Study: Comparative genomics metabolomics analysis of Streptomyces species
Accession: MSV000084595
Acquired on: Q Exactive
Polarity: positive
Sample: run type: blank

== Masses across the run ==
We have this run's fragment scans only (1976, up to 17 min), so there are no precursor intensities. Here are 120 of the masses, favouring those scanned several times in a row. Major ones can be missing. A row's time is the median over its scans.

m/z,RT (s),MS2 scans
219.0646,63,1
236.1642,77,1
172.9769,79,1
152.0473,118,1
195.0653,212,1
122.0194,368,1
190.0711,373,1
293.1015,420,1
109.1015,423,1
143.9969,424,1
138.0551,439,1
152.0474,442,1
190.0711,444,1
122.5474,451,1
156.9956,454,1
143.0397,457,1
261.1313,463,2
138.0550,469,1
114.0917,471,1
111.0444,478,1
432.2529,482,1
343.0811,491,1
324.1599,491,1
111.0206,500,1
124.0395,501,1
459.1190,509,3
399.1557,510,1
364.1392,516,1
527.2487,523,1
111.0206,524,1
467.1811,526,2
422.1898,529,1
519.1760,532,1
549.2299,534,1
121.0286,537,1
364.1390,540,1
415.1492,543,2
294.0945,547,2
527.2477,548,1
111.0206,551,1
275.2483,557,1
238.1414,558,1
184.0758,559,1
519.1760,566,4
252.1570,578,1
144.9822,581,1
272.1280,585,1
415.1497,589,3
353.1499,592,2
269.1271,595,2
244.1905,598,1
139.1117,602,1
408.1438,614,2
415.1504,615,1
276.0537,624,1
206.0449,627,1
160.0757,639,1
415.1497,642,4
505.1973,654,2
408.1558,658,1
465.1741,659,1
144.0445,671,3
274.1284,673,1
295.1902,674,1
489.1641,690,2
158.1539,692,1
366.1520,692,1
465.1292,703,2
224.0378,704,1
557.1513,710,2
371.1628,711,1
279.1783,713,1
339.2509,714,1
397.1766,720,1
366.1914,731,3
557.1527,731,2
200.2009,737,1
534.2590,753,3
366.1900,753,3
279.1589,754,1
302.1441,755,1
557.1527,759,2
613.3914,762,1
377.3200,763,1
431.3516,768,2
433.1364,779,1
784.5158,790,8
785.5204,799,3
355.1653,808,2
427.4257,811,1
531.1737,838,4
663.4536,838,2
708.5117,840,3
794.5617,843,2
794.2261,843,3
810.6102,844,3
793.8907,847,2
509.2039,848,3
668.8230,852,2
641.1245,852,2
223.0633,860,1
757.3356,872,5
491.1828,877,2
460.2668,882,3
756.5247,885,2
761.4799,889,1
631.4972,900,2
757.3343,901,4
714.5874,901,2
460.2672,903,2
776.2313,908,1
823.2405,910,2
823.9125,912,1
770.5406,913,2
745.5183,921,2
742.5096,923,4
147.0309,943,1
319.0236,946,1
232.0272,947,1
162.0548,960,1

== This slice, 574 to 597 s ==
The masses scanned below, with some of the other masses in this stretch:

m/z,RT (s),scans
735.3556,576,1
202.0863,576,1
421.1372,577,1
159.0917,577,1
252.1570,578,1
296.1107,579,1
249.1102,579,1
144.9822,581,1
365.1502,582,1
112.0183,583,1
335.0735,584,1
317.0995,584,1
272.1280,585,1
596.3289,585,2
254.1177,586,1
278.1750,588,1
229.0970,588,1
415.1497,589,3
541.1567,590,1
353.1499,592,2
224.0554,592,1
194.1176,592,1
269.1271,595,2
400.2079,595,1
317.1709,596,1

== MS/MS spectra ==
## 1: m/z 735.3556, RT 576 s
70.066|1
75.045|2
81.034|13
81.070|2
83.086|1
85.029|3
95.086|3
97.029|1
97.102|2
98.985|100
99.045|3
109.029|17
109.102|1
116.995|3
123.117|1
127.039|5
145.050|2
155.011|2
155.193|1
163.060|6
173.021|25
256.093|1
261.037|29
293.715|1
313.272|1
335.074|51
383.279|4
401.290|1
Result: Tentative composition C31H60O17P+. (p = 0.81).
Peak formulas, by exact mass: 335.074 C9H20O11P+ | 261.037 C6H14O9P+ | 173.021 C3H10O6P+ | 163.060 C6H11O5+ | 127.039 C6H7O3+ | 109.029 C6H5O2+ | 98.985 H4O4P+ | 81.034 C5H5O+

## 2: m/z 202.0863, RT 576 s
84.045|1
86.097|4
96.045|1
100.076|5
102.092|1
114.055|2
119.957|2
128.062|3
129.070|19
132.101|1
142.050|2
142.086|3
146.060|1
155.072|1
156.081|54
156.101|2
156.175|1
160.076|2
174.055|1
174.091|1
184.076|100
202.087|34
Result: C12H12NO2+ fits the precursor's mass; [M+H]+ of C12H11NO2. Structure not assigned.
Peak formulas, by exact mass: 202.087 precursor | 184.076 C12H10NO+ (H2O lost) | 156.081 C11H10N+ (CH2O2 lost) | 129.070 C10H9+ (C2H3NO2 lost)

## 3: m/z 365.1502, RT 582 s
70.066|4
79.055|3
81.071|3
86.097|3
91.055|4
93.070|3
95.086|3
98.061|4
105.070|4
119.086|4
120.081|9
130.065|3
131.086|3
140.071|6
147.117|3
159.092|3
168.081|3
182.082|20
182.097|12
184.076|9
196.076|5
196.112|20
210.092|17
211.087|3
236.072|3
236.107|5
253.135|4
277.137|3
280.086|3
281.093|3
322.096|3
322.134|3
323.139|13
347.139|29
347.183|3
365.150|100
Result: Candidate ion formulas, none certain: C19H23F2N2OS+ 0.63; C21H21N2O4+ 0.37. Top candidate: [M+H]+ of C19H22F2N2OS. Under C19H23F2N2OS+: assigned product ions: 347.139 C19H21F2N2S+, 323.139 C17H21F2N2S+, 281.093 C14H15F2N2S+, 277.137 C15H21N2OS+, 253.135 C16H17N2O+, 236.107 C16H14NO+, 211.087 C13H11N2O+, 210.092 C14H12NO+, 196.112 C14H14N+, 196.076 C13H10NO+, 184.076 C12H10NO+, 182.097 C13H12N+, 182.082 C7H14F2NS+, 168.081 C12H10N+, 159.092 C10H11N2+, 147.117 C11H15+, 131.086 C10H11+, 130.065 C9H8N+, 120.081 C8H10N+, 98.061 C5H8NO+, 95.086 C7H11+, 86.097 C5H12N+, 81.071 C6H9+, 70.066 C4H8N+.

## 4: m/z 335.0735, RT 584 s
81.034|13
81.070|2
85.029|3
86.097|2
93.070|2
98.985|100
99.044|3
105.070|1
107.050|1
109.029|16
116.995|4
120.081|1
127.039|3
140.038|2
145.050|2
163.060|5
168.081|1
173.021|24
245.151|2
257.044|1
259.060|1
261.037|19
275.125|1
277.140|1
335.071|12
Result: Ion C9H20O11P+, likely [M+H]+ of C9H19O11P; structure open. (p = 1.00). Class: Glycerophospholipids.
Ranked candidates for C9H19O11P [M+H]+: Glycerylphosphoinositol, O=P(O)(OCC(O)CO)OC1C(O)C(O)C(O)C(O)C1O (0.38) | O=P(O)(OCC(O)CO)OC1OC(CO)C(O)C(O)C1O (0.04) | O=P(O)(OC(CO)CO)OC1C(O)C(O)C(O)C(O)C1O (in silico) (0.03) | other (0.55)
Peak formulas, by exact mass: 335.071 precursor | 261.037 C6H14O9P+ (C3H6O2 lost) | 173.021 C3H10O6P+ (C6H10O5 lost) | 163.060 C6H11O5+ (C3H9O6P lost) | 109.029 C6H5O2+ | 98.985 H4O4P+ | 81.034 C5H5O+

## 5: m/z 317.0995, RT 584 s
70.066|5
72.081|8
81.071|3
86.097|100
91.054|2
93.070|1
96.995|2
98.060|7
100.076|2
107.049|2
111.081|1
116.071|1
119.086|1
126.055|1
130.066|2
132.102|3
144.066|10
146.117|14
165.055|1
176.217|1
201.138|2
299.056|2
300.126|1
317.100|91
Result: Small ions: 144.066 C6H10NO3+, 98.060 C5H8NO+, 86.097 C5H12N+, 72.081 C4H10N+, 70.066 C4H8N+.

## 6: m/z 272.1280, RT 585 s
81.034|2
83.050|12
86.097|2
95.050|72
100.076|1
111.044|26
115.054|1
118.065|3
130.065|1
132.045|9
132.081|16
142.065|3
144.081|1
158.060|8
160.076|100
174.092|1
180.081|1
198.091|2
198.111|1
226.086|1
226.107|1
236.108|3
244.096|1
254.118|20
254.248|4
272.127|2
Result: Ion C16H18NO3+, likely [M+H]+ of C16H17NO3; structure open. (p = 0.95).
Peak formulas, by exact mass: 272.127 precursor | 254.118 C16H16NO2+ (H2O lost) | 160.076 C10H10NO+ (C6H8O2 lost) | 158.060 C10H8NO+ (C6H10O2 lost) | 132.081 C9H10N+ (C7H8O3 lost) | 132.045 C8H6NO+ (C8H12O2 lost) | 111.044 C6H7O2+ (C10H11NO lost) | 95.050 C6H7O+ (C10H11NO2 lost) | 83.050 C5H7O+ (C11H11NO2 lost)

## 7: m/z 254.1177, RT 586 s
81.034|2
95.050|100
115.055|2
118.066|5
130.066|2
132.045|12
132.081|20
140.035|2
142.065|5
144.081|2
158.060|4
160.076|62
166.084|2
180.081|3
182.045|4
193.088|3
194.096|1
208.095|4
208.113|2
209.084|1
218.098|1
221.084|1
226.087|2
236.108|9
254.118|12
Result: Appears at about the same time as scan 6, and together they fit one molecule, C16H17NO3, as [M+H]+ there and [M+H-H2O]+ here. The ion is then C16H16NO2+.
Peak formulas, by exact mass: 254.118 precursor | 236.108 C16H14NO+ (H2O lost) | 160.076 C10H10NO+ (C6H6O lost) | 158.060 C10H8NO+ (C6H8O lost) | 142.065 C10H8N+ (C6H8O2 lost) | 132.081 C9H10N+ (C7H6O2 lost) | 132.045 C8H6NO+ (C8H10O lost) | 118.066 C8H8N+ (C8H8O2 lost) | 95.050 C6H7O+ (C10H9NO lost)

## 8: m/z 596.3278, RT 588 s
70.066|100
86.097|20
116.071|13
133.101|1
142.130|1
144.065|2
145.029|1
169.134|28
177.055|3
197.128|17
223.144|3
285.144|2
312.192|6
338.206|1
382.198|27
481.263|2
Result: Ion C28H46N5O9+, likely [M+H]+ of C28H45N5O9; structure open. (p = 0.99).
Peak formulas, by exact mass: 382.198 C18H28N3O6+ | 312.192 C15H26N3O4+ | 197.128 C10H17N2O2+ | 169.134 C9H17N2O+ | 116.071 C5H10NO2+ | 86.097 C5H12N+ | 70.066 C4H8N+

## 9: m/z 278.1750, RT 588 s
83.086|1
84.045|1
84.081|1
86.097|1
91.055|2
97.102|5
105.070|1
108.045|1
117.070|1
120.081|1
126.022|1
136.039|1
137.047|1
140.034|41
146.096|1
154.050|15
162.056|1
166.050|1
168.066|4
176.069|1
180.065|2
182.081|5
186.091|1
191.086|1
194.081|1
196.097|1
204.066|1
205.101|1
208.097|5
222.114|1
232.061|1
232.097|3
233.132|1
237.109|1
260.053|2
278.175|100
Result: Level 3: C16H23NO3 | [M+H]+ | 2-hydroxy-6,6a,8,10-tetramethyl-6,7,8,9,10,10a-hexahydroisochromeno[4,3-c]pyridin-1-one or isomer | CC1CC(C)C2c3c(ccn(O)c3=O)OC(C)C2(C)C1.
Peak formulas, by exact mass: 278.175 precursor | 222.114 C12H16NO3+ (C4H8 lost) | 208.097 C11H14NO3+ (C5H10 lost) | 194.081 C10H12NO3+ (C6H12 lost) | 182.081 C9H12NO3+ (C7H12 lost) | 180.065 C9H10NO3+ (C7H14 lost) | 168.066 C8H10NO3+ (C8H14 lost) | 166.050 C8H8NO3+ (C8H16 lost) | 162.056 C9H8NO2+ (C7H16O lost) | 154.050 C7H8NO3+ (C9H16 lost) | 140.034 C6H6NO3+ (C10H18 lost) | 136.039 C7H6NO2+ (C9H18O lost)

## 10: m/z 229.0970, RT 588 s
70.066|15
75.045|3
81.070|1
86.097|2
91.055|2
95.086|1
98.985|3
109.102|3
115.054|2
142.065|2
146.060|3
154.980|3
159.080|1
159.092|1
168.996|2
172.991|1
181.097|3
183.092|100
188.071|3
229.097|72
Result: Tentative composition C13H13N2O2+. (p = 0.76).
Ranked candidates for C13H12N2O2 [M+H]+: CC1=NC(C(=O)O)Cc2c1[nH]c1ccccc21 (0.16) | other (0.84)
Peak formulas, by exact mass: 229.097 precursor | 183.092 C12H11N2+ (CH2O2 lost) | 70.066 C4H8N+ (C9H5NO2 lost)

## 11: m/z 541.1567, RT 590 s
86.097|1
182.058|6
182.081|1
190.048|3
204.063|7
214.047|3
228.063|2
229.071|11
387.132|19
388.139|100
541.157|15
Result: Candidate ion formulas, none certain: C25H25N4O10+ 0.10.

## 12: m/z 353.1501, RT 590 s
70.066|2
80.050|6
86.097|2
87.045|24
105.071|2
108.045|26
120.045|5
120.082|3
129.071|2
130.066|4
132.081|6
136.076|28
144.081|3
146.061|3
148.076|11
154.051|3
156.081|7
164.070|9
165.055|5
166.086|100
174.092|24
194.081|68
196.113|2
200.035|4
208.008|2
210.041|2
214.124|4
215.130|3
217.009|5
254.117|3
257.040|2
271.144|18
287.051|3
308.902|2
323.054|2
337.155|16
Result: Ion formula C20H21N2O4+; adduct and structure open. (p = 0.94).
Peak formulas, by exact mass: 271.144 C16H19N2O2+ (C4H2O2 lost) | 200.035 C11H6NO3+ (C9H15NO lost) | 194.081 C10H12NO3+ (C10H9NO lost) | 174.092 C11H12NO+ (C9H9NO3 lost) | 166.086 C9H12NO2+ (C11H9NO2 lost) | 165.055 C9H9O3+ (C11H12N2O lost) | 164.070 C9H10NO2+ (C11H11NO2 lost) | 156.081 C11H10N+ (C9H11NO4 lost) | 148.076 C9H10NO+ | 136.076 C8H10NO+ | 132.081 C9H10N+ | 120.045 C7H6NO+ | 108.045 C6H6NO+ | 87.045 C4H7O2+ | 80.050 C5H6N+

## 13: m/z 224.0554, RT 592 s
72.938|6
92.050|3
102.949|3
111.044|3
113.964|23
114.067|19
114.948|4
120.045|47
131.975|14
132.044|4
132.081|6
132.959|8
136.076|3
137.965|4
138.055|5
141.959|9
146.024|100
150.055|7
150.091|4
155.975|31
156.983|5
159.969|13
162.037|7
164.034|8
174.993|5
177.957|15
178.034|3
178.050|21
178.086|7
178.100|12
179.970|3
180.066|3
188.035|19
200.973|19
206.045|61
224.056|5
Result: Ion C10H10NO5+, likely [M+H]+ of C10H9NO5; structure open. (p = 0.99).
Ranked candidates for C10H9NO5 [M+H]+: 2-(2-carboxyacetamido)benzoic acid, O=C(O)CC(=O)Nc1ccccc1C(=O)O (0.45) | other (0.55)
Peak formulas, by exact mass: 224.056 precursor | 206.045 C10H8NO4+ (H2O lost) | 188.035 C10H6NO3+ (2 H2O lost) | 178.050 C9H8NO3+ (CH2O2 lost) | 164.034 C8H6NO3+ (C2H4O2 lost) | 150.055 C8H8NO2+ (C2H2O3 lost) | 138.055 C7H8NO2+ (C3H2O3 lost) | 120.045 C7H6NO+ (C3H4O4 lost)

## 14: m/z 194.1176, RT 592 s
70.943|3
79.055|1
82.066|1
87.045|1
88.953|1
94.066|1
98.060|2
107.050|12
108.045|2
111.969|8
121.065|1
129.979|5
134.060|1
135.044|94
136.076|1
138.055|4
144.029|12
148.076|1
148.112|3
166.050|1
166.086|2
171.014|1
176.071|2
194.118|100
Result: Ion formula C11H16NO2+; adduct and structure open. (p = 1.00).
Peak formulas, by exact mass: 194.118 precursor | 138.055 C7H8NO2+ (C4H8 lost) | 135.044 C8H7O2+ (C3H9N lost) | 107.050 C7H7O+ (C4H9NO lost)

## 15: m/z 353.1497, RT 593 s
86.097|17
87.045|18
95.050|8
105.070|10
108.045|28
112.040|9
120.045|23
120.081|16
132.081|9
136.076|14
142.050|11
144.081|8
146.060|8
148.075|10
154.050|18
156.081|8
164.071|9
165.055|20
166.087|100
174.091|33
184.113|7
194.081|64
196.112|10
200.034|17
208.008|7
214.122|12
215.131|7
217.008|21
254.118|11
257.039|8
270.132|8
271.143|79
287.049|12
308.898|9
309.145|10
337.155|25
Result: Ion formula C20H21N2O4+; adduct and structure open. (p = 0.94).
Peak formulas, by exact mass: 254.118 C16H16NO2+ (C4H5NO2 lost) | 200.034 C11H6NO3+ (C9H15NO lost) | 196.112 C14H14N+ (C6H7NO4 lost) | 194.081 C10H12NO3+ (C10H9NO lost) | 184.113 C13H14N+ (C7H7NO4 lost) | 174.091 C11H12NO+ (C9H9NO3 lost) | 166.087 C9H12NO2+ (C11H9NO2 lost) | 165.055 C9H9O3+ (C11H12N2O lost) | 164.071 C9H10NO2+ (C11H11NO2 lost) | 156.081 C11H10N+ (C9H11NO4 lost) | 154.050 C7H8NO3+ (C13H13NO lost) | 148.075 C9H10NO+ | 146.060 C9H8NO+ | 144.081 C10H10N+ | 142.050 C6H8NO3+ | 136.076 C8H10NO+ | 132.081 C9H10N+ | 120.081 C8H10N+ | 120.045 C7H6NO+ | 112.040 C5H6NO2+ | 108.045 C6H6NO+ | 105.070 C8H9+ | 95.050 C6H7O+ | 87.045 C4H7O2+ | 86.097 C5H12N+

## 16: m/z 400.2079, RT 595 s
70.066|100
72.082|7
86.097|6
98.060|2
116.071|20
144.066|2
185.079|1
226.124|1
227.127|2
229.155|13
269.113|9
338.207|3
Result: Ion C18H30N3O7+, likely [M+H]+ of C18H29N3O7; structure open. (p = 0.96).
Peak formulas, by exact mass: 269.113 C12H17N2O5+ (C6H13NO2 lost) | 229.155 C11H21N2O3+ (C7H9NO4 lost) | 116.071 C5H10NO2+ | 86.097 C5H12N+ | 72.082 C4H10N+ | 70.066 C4H8N+

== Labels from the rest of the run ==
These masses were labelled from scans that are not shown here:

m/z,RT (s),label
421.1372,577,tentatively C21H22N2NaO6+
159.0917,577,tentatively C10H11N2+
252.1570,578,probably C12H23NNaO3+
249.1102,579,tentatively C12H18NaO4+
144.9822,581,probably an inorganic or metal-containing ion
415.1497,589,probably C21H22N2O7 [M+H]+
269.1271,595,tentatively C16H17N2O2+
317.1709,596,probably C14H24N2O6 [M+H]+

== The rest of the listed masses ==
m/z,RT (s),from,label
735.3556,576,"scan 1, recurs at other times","tentatively C31H60O17P+ (perhaps background, or a peak's tail)"
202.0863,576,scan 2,probably C12H11NO2 [M+H]+
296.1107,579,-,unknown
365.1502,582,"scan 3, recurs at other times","unknown (perhaps background, or a peak's tail)"
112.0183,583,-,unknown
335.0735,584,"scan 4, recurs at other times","probably C9H19O11P [M+H]+ (perhaps background, or a peak's tail)"
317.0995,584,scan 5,unknown
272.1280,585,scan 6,probably C16H17NO3 [M+H]+
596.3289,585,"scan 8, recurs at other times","probably C28H45N5O9 [M+H]+ (perhaps background, or a peak's tail)"
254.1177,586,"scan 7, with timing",probably [M+H-H2O]+ of the molecule that gives 272.1280 (C16H17NO3)
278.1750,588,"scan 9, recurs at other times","tentatively 2-hydroxy-6,6a,8,10-tetramethyl-6,7,8,9,10,10a-hexahydroisochromeno[4,3-c]pyridin-1-one or an isomer, C16H23NO3 [M+H]+ (perhaps background, or a peak's tail)"
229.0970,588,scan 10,tentatively C13H13N2O2+
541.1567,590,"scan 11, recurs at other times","unknown (perhaps background, or a peak's tail)"
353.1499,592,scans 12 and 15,C20H21N2O4+
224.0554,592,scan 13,probably C10H9NO5 [M+H]+
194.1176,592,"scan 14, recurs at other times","C11H16NO2+ (perhaps background, or a peak's tail)"
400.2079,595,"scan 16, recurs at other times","probably C18H29N3O7 [M+H]+ (perhaps background, or a peak's tail)"

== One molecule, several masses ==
- At 585 s, 2 masses probably come from one molecule, C16H17NO3: 272.1280 [M+H]+ and 254.1177 [M+H-H2O]+.